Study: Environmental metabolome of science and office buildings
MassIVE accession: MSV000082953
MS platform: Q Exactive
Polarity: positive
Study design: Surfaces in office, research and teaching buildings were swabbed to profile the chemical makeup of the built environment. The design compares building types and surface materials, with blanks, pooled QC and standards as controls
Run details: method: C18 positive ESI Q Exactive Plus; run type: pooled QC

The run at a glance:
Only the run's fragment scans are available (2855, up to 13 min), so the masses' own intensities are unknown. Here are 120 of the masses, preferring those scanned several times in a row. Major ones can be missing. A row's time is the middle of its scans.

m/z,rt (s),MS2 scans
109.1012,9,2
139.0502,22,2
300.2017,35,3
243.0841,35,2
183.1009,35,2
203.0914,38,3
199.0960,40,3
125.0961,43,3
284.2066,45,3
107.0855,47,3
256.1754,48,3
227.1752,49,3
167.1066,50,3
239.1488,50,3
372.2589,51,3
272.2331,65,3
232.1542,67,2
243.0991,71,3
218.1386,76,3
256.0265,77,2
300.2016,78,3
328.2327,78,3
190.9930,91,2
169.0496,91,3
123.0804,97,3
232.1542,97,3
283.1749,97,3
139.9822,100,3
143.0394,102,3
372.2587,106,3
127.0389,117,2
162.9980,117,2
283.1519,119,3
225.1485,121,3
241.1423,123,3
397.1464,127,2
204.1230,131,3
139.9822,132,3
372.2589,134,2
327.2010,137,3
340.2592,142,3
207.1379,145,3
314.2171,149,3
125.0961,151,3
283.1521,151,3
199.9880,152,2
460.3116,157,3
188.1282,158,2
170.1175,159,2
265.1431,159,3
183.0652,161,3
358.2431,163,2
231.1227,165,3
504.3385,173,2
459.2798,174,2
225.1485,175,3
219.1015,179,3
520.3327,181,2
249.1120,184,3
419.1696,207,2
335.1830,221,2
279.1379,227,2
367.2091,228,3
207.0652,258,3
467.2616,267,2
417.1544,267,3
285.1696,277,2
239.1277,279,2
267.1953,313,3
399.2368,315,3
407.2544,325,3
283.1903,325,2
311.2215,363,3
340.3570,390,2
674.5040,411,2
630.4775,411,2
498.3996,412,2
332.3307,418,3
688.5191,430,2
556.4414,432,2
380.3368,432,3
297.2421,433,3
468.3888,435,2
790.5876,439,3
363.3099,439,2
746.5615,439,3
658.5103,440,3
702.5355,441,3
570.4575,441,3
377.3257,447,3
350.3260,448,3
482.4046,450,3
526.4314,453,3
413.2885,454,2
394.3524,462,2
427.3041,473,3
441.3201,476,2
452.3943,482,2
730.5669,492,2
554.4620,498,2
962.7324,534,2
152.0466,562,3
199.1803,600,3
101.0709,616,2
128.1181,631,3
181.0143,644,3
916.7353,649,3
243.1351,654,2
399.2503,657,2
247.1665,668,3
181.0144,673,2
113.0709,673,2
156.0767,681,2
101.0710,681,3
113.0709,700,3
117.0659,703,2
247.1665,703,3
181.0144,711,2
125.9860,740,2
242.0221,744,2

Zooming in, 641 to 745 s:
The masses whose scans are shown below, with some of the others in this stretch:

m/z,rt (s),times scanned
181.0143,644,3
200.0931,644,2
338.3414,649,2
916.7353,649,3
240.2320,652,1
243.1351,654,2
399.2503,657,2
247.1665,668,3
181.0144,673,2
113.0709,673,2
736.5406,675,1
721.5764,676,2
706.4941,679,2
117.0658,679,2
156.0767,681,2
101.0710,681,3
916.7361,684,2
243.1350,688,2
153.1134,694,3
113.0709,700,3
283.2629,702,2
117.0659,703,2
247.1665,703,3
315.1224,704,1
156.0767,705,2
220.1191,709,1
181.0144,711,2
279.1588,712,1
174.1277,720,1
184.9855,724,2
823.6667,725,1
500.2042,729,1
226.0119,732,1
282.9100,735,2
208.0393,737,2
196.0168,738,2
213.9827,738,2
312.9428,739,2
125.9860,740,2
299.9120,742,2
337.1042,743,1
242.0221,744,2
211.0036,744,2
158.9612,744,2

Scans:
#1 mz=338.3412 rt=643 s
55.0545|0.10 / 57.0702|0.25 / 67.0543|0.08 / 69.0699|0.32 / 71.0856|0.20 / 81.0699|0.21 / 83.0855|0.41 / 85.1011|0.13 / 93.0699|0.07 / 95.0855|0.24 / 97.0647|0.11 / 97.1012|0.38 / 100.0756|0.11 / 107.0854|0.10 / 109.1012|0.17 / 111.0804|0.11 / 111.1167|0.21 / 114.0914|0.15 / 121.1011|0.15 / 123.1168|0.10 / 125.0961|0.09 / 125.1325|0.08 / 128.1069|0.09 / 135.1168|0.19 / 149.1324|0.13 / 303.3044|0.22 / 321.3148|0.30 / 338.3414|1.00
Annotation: C22H44NO+; most likely C22H43NO as [M+H]+. No structure assigned.
Peak formulas, by exact mass:
  55.0545 C4H7+
  57.0702 C4H9+
  67.0543 C5H7+
  69.0699 C5H9+
  71.0856 C5H11+
  81.0699 C6H9+
  83.0855 C6H11+
  85.1011 C6H13+
  93.0699 C7H9+
  95.0855 C7H11+
  97.0647 C6H9O+
  97.1012 C7H13+
  100.0756 C5H10NO+
  107.0854 C8H11+
  109.1012 C8H13+
  111.0804 C7H11O+
  111.1167 C8H15+
  114.0914 C6H12NO+
  121.1011 C9H13+
  123.1168 C9H15+
  125.0961 C8H13O+
  125.1325 C9H17+
  128.1069 C7H14NO+
  135.1168 C10H15+
  149.1324 C11H17+
  303.3044 C22H39+ (H2O + NH3 lost)
  321.3148 C22H41O+ (NH3 lost)
  338.3414 precursor

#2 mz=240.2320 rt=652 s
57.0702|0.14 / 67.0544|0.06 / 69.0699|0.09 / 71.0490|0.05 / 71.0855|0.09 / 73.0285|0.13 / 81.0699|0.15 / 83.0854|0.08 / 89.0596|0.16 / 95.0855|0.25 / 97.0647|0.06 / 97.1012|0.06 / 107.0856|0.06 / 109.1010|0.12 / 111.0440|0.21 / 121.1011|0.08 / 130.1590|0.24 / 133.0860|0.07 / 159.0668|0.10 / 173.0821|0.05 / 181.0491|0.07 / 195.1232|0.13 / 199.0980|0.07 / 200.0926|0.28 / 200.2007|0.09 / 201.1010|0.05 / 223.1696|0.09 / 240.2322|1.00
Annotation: Ion formula probably C15H30NO+.
Peak formulas, by exact mass:
  57.0702 C4H9+
  67.0544 C5H7+
  69.0699 C5H9+
  71.0490 C4H7O+
  71.0855 C5H11+
  81.0699 C6H9+
  83.0854 C6H11+
  95.0855 C7H11+
  97.0647 C6H9O+
  97.1012 C7H13+
  107.0856 C8H11+
  109.1010 C8H13+
  121.1011 C9H13+
  130.1590 C8H20N+
  200.2007 C12H26NO+ (C3H4 lost)
  240.2322 precursor

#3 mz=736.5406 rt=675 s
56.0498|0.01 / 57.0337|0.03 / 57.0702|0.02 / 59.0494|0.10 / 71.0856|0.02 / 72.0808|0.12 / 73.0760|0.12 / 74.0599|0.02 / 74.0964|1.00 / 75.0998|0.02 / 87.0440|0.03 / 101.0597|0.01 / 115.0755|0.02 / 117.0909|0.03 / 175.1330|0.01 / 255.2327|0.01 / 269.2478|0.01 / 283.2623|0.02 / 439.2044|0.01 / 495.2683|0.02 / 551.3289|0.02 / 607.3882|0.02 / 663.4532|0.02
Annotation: By mass alone: 74.0964 C4H12N+, 73.0760 C3H9N2+, 72.0808 C4H10N+, 59.0494 C3H7O+. Ranked ion formulas (unconfirmed): C48H70N3O3+, score 0.22. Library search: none.

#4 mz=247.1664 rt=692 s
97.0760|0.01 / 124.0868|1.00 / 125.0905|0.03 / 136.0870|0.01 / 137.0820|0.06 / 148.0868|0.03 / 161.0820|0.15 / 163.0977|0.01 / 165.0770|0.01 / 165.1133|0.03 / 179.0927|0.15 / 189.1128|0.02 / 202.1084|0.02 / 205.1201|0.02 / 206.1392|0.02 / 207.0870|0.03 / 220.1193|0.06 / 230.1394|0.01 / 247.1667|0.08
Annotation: Ion formula C12H19N6+; adduct and structure open.
Peak formulas, by exact mass:
  124.0868 C6H10N3+
  137.0820 C6H9N4+
  161.0820 C8H9N4+ (C4H10N2 lost)
  247.1667 precursor

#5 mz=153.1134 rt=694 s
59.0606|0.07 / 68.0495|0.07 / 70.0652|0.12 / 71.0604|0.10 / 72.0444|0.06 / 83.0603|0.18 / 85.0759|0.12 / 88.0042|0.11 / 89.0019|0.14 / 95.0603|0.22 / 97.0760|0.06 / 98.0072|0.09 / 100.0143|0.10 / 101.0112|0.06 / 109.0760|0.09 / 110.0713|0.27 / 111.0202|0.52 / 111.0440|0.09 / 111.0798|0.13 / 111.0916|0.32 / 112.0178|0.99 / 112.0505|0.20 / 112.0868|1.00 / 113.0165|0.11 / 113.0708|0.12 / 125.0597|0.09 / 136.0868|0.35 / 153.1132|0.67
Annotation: Ion formula C7H13N4+; adduct and structure open.
Peak formulas, by exact mass:
  59.0606 C2H7N2+ (C5H6N2 lost)
  68.0495 C4H6N+ (C3H7N3 lost)
  70.0652 C4H8N+ (C3H5N3 lost)
  71.0604 C3H7N2+ (C4H6N2 lost)
  83.0603 C4H7N2+ (C3H6N2 lost)
  85.0759 C4H9N2+ (C3H4N2 lost)
  95.0603 C5H7N2+ (C2H6N2 lost)
  97.0760 C5H9N2+ (C2H4N2 lost)
  109.0760 C6H9N2+ (CH4N2 lost)
  110.0713 C5H8N3+ (C2H5N lost)
  111.0916 C6H11N2+ (CH2N2 lost)
  112.0868 C5H10N3+ (C2H3N lost)
  136.0868 C7H10N3+ (NH3 lost)
  153.1132 precursor

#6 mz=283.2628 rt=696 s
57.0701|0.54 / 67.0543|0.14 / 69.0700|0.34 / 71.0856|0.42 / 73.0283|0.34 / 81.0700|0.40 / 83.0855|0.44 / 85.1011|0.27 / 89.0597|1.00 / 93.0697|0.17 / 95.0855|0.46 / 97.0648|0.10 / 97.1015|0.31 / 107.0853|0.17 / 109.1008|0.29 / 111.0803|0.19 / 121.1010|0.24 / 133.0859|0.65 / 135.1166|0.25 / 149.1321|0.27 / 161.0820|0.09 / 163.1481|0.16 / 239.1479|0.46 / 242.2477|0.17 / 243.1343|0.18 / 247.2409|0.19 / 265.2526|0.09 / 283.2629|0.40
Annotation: Ion formula C18H35O2+; adduct and structure open.
Peak formulas, by exact mass:
  57.0701 C4H9+
  67.0543 C5H7+
  69.0700 C5H9+
  71.0856 C5H11+
  73.0283 C3H5O2+
  81.0700 C6H9+
  83.0855 C6H11+
  85.1011 C6H13+
  93.0697 C7H9+
  95.0855 C7H11+
  97.0648 C6H9O+
  97.1015 C7H13+
  107.0853 C8H11+
  109.1008 C8H13+
  111.0803 C7H11O+
  121.1010 C9H13+
  135.1166 C10H15+
  149.1321 C11H17+
  265.2526 C18H33O+ (H2O lost)
  283.2629 precursor

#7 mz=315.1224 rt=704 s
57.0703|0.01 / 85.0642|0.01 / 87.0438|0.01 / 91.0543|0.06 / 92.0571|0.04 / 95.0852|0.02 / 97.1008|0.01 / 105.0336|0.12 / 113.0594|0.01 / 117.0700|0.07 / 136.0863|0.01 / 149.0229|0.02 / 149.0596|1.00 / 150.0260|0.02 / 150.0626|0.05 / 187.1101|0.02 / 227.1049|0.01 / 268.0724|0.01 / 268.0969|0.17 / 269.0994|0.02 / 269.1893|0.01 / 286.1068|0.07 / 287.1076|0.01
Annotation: [M+H]+ of C18H18O5; probably Diethylene glycol dibenzoate, O=C(OCCOCCOC(=O)c1ccccc1)c1ccccc1 or a near isomer.
Possible structures for C18H18O5 [M+H]+ (probability):
  Diethylene glycol dibenzoate, O=C(OCCOCCOC(=O)c1ccccc1)c1ccccc1, p=40%
  none of these, p=60%
Peak formulas, by exact mass:
  91.0543 C7H7+
  105.0336 C7H5O+
  117.0700 C9H9+
  149.0596 C9H9O2+

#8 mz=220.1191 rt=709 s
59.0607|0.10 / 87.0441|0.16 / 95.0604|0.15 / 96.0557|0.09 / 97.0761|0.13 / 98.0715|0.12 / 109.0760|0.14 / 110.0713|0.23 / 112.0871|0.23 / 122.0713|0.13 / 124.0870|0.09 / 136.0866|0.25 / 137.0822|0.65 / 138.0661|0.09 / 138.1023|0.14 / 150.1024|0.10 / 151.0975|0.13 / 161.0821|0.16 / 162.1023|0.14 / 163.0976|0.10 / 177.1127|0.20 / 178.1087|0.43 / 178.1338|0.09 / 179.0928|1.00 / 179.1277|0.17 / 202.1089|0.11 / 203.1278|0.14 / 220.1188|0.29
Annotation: Ion formula probably C10H14N5O+.
Peak formulas, by exact mass:
  59.0607 C2H7N2+
  95.0604 C5H7N2+
  96.0557 C4H6N3+
  97.0761 C5H9N2+
  98.0715 C4H8N3+
  109.0760 C6H9N2+
  110.0713 C5H8N3+
  112.0871 C5H10N3+
  122.0713 C6H8N3+ (C4H6N2O lost)
  124.0870 C6H10N3+ (C4H4N2O lost)
  136.0866 C7H10N3+ (C3H4N2O lost)
  137.0822 C6H9N4+ (C4H5NO lost)
  138.0661 C6H8N3O+ (C4H6N2 lost)
  138.1023 C7H12N3+ (C3H2N2O lost)
  150.1024 C8H12N3+ (C2H2N2O lost)
  151.0975 C7H11N4+ (C3H3NO lost)
  161.0821 C8H9N4+ (C2H5NO lost)
  162.1023 C9H12N3+ (CH2N2O lost)
  163.0976 C8H11N4+ (C2H3NO lost)
  178.1087 C8H12N5+ (C2H2O lost)
  179.0928 C8H11N4O+ (C2H3N lost)
  202.1089 C10H12N5+ (H2O lost)
  220.1188 precursor

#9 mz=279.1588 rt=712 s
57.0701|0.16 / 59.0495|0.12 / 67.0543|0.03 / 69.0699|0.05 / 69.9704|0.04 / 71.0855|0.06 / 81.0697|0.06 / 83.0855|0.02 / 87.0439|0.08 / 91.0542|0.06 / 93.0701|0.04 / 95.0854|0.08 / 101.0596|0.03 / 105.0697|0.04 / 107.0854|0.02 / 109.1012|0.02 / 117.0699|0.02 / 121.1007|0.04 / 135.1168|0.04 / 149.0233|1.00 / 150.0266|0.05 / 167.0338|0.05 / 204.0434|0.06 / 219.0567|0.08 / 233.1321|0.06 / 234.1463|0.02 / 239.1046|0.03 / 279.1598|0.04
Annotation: C16H23O4+; most likely C16H22O4 as [M+H]+. No structure assigned.
Possible structures for C16H22O4 [M+H]+ (probability):
  Octyl hydrogen phthalate, CCCCCCCCOC(=O)c1ccccc1C(=O)O, p=17%
  Dibutyl phthalate, CCCCOC(=O)c1ccccc1C(=O)OCCCC, p=8%
  Diisobutyl phthalate, CC(C)COC(=O)c1ccccc1C(=O)OCC(C)C, p=5%
  MEHP, CCCCC(CC)COC(=O)c1ccccc1C(=O)O, p=3%
  2-[3-(2-acetyloxypropan-2-yl)phenyl]propan-2-yl acetate, CC(=O)OC(C)(C)c1cccc(C(C)(C)OC(C)=O)c1, p=3%
  none of these, p=64%
Peak formulas, by exact mass:
  57.0701 C4H9+
  59.0495 C3H7O+
  69.0699 C5H9+
  71.0855 C5H11+
  81.0697 C6H9+
  87.0439 C4H7O2+
  91.0542 C7H7+
  95.0854 C7H11+
  105.0697 C8H9+
  121.1007 C9H13+
  135.1168 C10H15+
  149.0233 C8H5O3+
  167.0338 C8H7O4+
  279.1598 precursor

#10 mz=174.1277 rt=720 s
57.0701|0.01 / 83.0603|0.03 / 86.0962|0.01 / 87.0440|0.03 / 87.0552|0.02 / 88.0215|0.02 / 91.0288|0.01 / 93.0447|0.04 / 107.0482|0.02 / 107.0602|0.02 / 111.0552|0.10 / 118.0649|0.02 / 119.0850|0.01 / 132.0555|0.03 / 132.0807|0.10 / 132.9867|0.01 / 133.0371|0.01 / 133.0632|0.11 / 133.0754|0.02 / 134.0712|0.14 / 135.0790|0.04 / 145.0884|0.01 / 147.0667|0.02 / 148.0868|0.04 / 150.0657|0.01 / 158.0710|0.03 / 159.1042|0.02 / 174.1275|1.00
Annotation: Ion formula probably C12H16N+.

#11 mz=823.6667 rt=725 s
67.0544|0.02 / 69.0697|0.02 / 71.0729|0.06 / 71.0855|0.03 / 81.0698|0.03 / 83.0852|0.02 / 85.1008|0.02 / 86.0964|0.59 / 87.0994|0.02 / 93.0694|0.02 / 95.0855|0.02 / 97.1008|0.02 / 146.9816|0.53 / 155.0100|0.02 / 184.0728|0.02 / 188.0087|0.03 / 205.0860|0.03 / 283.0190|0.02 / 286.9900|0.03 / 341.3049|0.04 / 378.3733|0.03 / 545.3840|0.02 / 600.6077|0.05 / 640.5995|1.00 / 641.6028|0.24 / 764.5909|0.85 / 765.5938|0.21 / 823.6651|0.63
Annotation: [M+Na]+ of SM 41:1;O2, C46H93N2O6P.
Peak formulas, by exact mass:
  86.0964 C5H12N+
  146.9816 C2H5NaO4P+
  600.6077 C41H78NO+
  640.5995 C41H79NNaO2+
  764.5909 C43H84NNaO6P+ (C3H9N lost)
  823.6651 precursor

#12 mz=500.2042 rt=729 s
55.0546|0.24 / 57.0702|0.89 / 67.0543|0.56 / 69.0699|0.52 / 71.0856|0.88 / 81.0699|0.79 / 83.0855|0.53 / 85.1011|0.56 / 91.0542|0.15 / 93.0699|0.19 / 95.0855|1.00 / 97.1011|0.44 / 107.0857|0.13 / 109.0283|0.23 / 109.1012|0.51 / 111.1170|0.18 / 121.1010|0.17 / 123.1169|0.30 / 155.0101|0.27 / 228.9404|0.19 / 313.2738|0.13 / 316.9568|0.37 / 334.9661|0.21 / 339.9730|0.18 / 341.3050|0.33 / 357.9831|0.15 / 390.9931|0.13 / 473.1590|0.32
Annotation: By mass alone: 123.1169 C9H15+, 121.1010 C9H13+, 111.1170 C8H15+, 109.1012 C8H13+, 109.0283 C6H5O2+, 107.0857 C8H11+, 97.1011 C7H13+, 95.0855 C7H11+, 93.0699 C7H9+, 91.0542 C7H7+, 85.1011 C6H13+, 83.0855 C6H11+, 81.0699 C6H9+, 71.0856 C5H11+, 69.0699 C5H9+, 67.0543 C5H7+, 57.0702 C4H9+, 55.0546 C4H7+. Ranked ion formulas (unconfirmed): C23H35NO9P+, score 0.18. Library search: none.

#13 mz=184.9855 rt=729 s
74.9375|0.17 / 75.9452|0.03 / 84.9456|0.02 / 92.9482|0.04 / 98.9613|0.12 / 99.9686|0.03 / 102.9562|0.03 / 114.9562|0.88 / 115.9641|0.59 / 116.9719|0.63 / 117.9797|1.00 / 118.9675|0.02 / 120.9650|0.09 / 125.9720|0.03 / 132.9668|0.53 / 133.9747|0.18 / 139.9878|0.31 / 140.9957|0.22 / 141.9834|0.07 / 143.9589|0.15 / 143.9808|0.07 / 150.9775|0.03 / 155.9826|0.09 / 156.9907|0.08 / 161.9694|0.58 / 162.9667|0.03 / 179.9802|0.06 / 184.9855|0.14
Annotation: Reads as inorganic or metal-containing ion.

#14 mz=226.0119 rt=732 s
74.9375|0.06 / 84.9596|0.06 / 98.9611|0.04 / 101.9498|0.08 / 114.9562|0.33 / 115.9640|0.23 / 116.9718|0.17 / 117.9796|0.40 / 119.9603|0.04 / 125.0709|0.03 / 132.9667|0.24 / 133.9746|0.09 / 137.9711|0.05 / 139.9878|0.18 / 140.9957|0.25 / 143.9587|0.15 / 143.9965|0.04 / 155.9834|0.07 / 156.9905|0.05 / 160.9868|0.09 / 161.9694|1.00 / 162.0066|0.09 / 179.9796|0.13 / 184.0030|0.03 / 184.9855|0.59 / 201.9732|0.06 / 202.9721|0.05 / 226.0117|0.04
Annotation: Reads as inorganic or metal-containing ion.

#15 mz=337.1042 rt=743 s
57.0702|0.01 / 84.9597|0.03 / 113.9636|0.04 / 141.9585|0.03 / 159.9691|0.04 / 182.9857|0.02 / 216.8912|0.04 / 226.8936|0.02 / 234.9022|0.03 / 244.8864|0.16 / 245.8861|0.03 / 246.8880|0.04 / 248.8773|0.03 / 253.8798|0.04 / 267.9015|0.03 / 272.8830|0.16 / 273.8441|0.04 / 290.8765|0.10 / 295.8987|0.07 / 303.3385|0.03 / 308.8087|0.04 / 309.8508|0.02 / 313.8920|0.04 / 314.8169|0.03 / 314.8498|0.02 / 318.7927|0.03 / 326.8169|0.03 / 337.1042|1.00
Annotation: By mass alone: 57.0702 C4H9+. No formula scored well. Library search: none.

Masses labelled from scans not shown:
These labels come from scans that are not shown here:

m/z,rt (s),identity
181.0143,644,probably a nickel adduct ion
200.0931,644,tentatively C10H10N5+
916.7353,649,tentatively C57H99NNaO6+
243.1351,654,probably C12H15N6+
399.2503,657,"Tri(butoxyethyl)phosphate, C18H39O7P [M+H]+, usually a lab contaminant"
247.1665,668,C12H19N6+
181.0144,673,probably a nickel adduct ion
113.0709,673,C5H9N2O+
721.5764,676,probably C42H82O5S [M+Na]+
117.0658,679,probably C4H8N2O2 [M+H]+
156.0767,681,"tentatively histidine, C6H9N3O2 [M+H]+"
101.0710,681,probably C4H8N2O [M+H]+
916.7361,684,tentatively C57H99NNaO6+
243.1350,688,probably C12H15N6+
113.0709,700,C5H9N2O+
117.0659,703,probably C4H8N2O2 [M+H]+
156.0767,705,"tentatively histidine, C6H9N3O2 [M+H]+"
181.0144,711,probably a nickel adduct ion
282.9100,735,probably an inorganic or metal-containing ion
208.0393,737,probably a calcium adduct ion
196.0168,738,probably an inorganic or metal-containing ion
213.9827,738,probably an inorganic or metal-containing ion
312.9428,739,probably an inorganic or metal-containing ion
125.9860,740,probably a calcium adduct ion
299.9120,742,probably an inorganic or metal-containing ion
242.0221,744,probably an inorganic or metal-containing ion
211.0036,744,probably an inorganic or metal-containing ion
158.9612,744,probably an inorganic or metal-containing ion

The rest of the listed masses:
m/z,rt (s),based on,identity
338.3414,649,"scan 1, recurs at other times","probably C22H43NO [M+H]+ (perhaps background, or a peak's tail)"
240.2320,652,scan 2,tentatively C15H30NO+
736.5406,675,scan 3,unknown
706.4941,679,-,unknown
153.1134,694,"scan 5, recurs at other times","C7H13N4+ (perhaps background, or a peak's tail)"
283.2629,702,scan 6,C18H35O2+
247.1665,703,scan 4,C12H19N6+
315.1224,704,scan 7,"likely Diethylene glycol dibenzoate or an isomer, C18H18O5 [M+H]+, usually a lab contaminant"
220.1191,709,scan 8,tentatively C10H14N5O+
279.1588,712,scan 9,probably C16H22O4 [M+H]+
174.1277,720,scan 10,tentatively C12H16N+
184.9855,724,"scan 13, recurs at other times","probably an inorganic or metal-containing ion (perhaps background, or a peak's tail)"
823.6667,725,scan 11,"SM 41:1;O2, C46H93N2O6P [M+Na]+"
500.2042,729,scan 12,unknown
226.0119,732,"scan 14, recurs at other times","probably an inorganic or metal-containing ion (perhaps background, or a peak's tail)"
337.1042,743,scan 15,unknown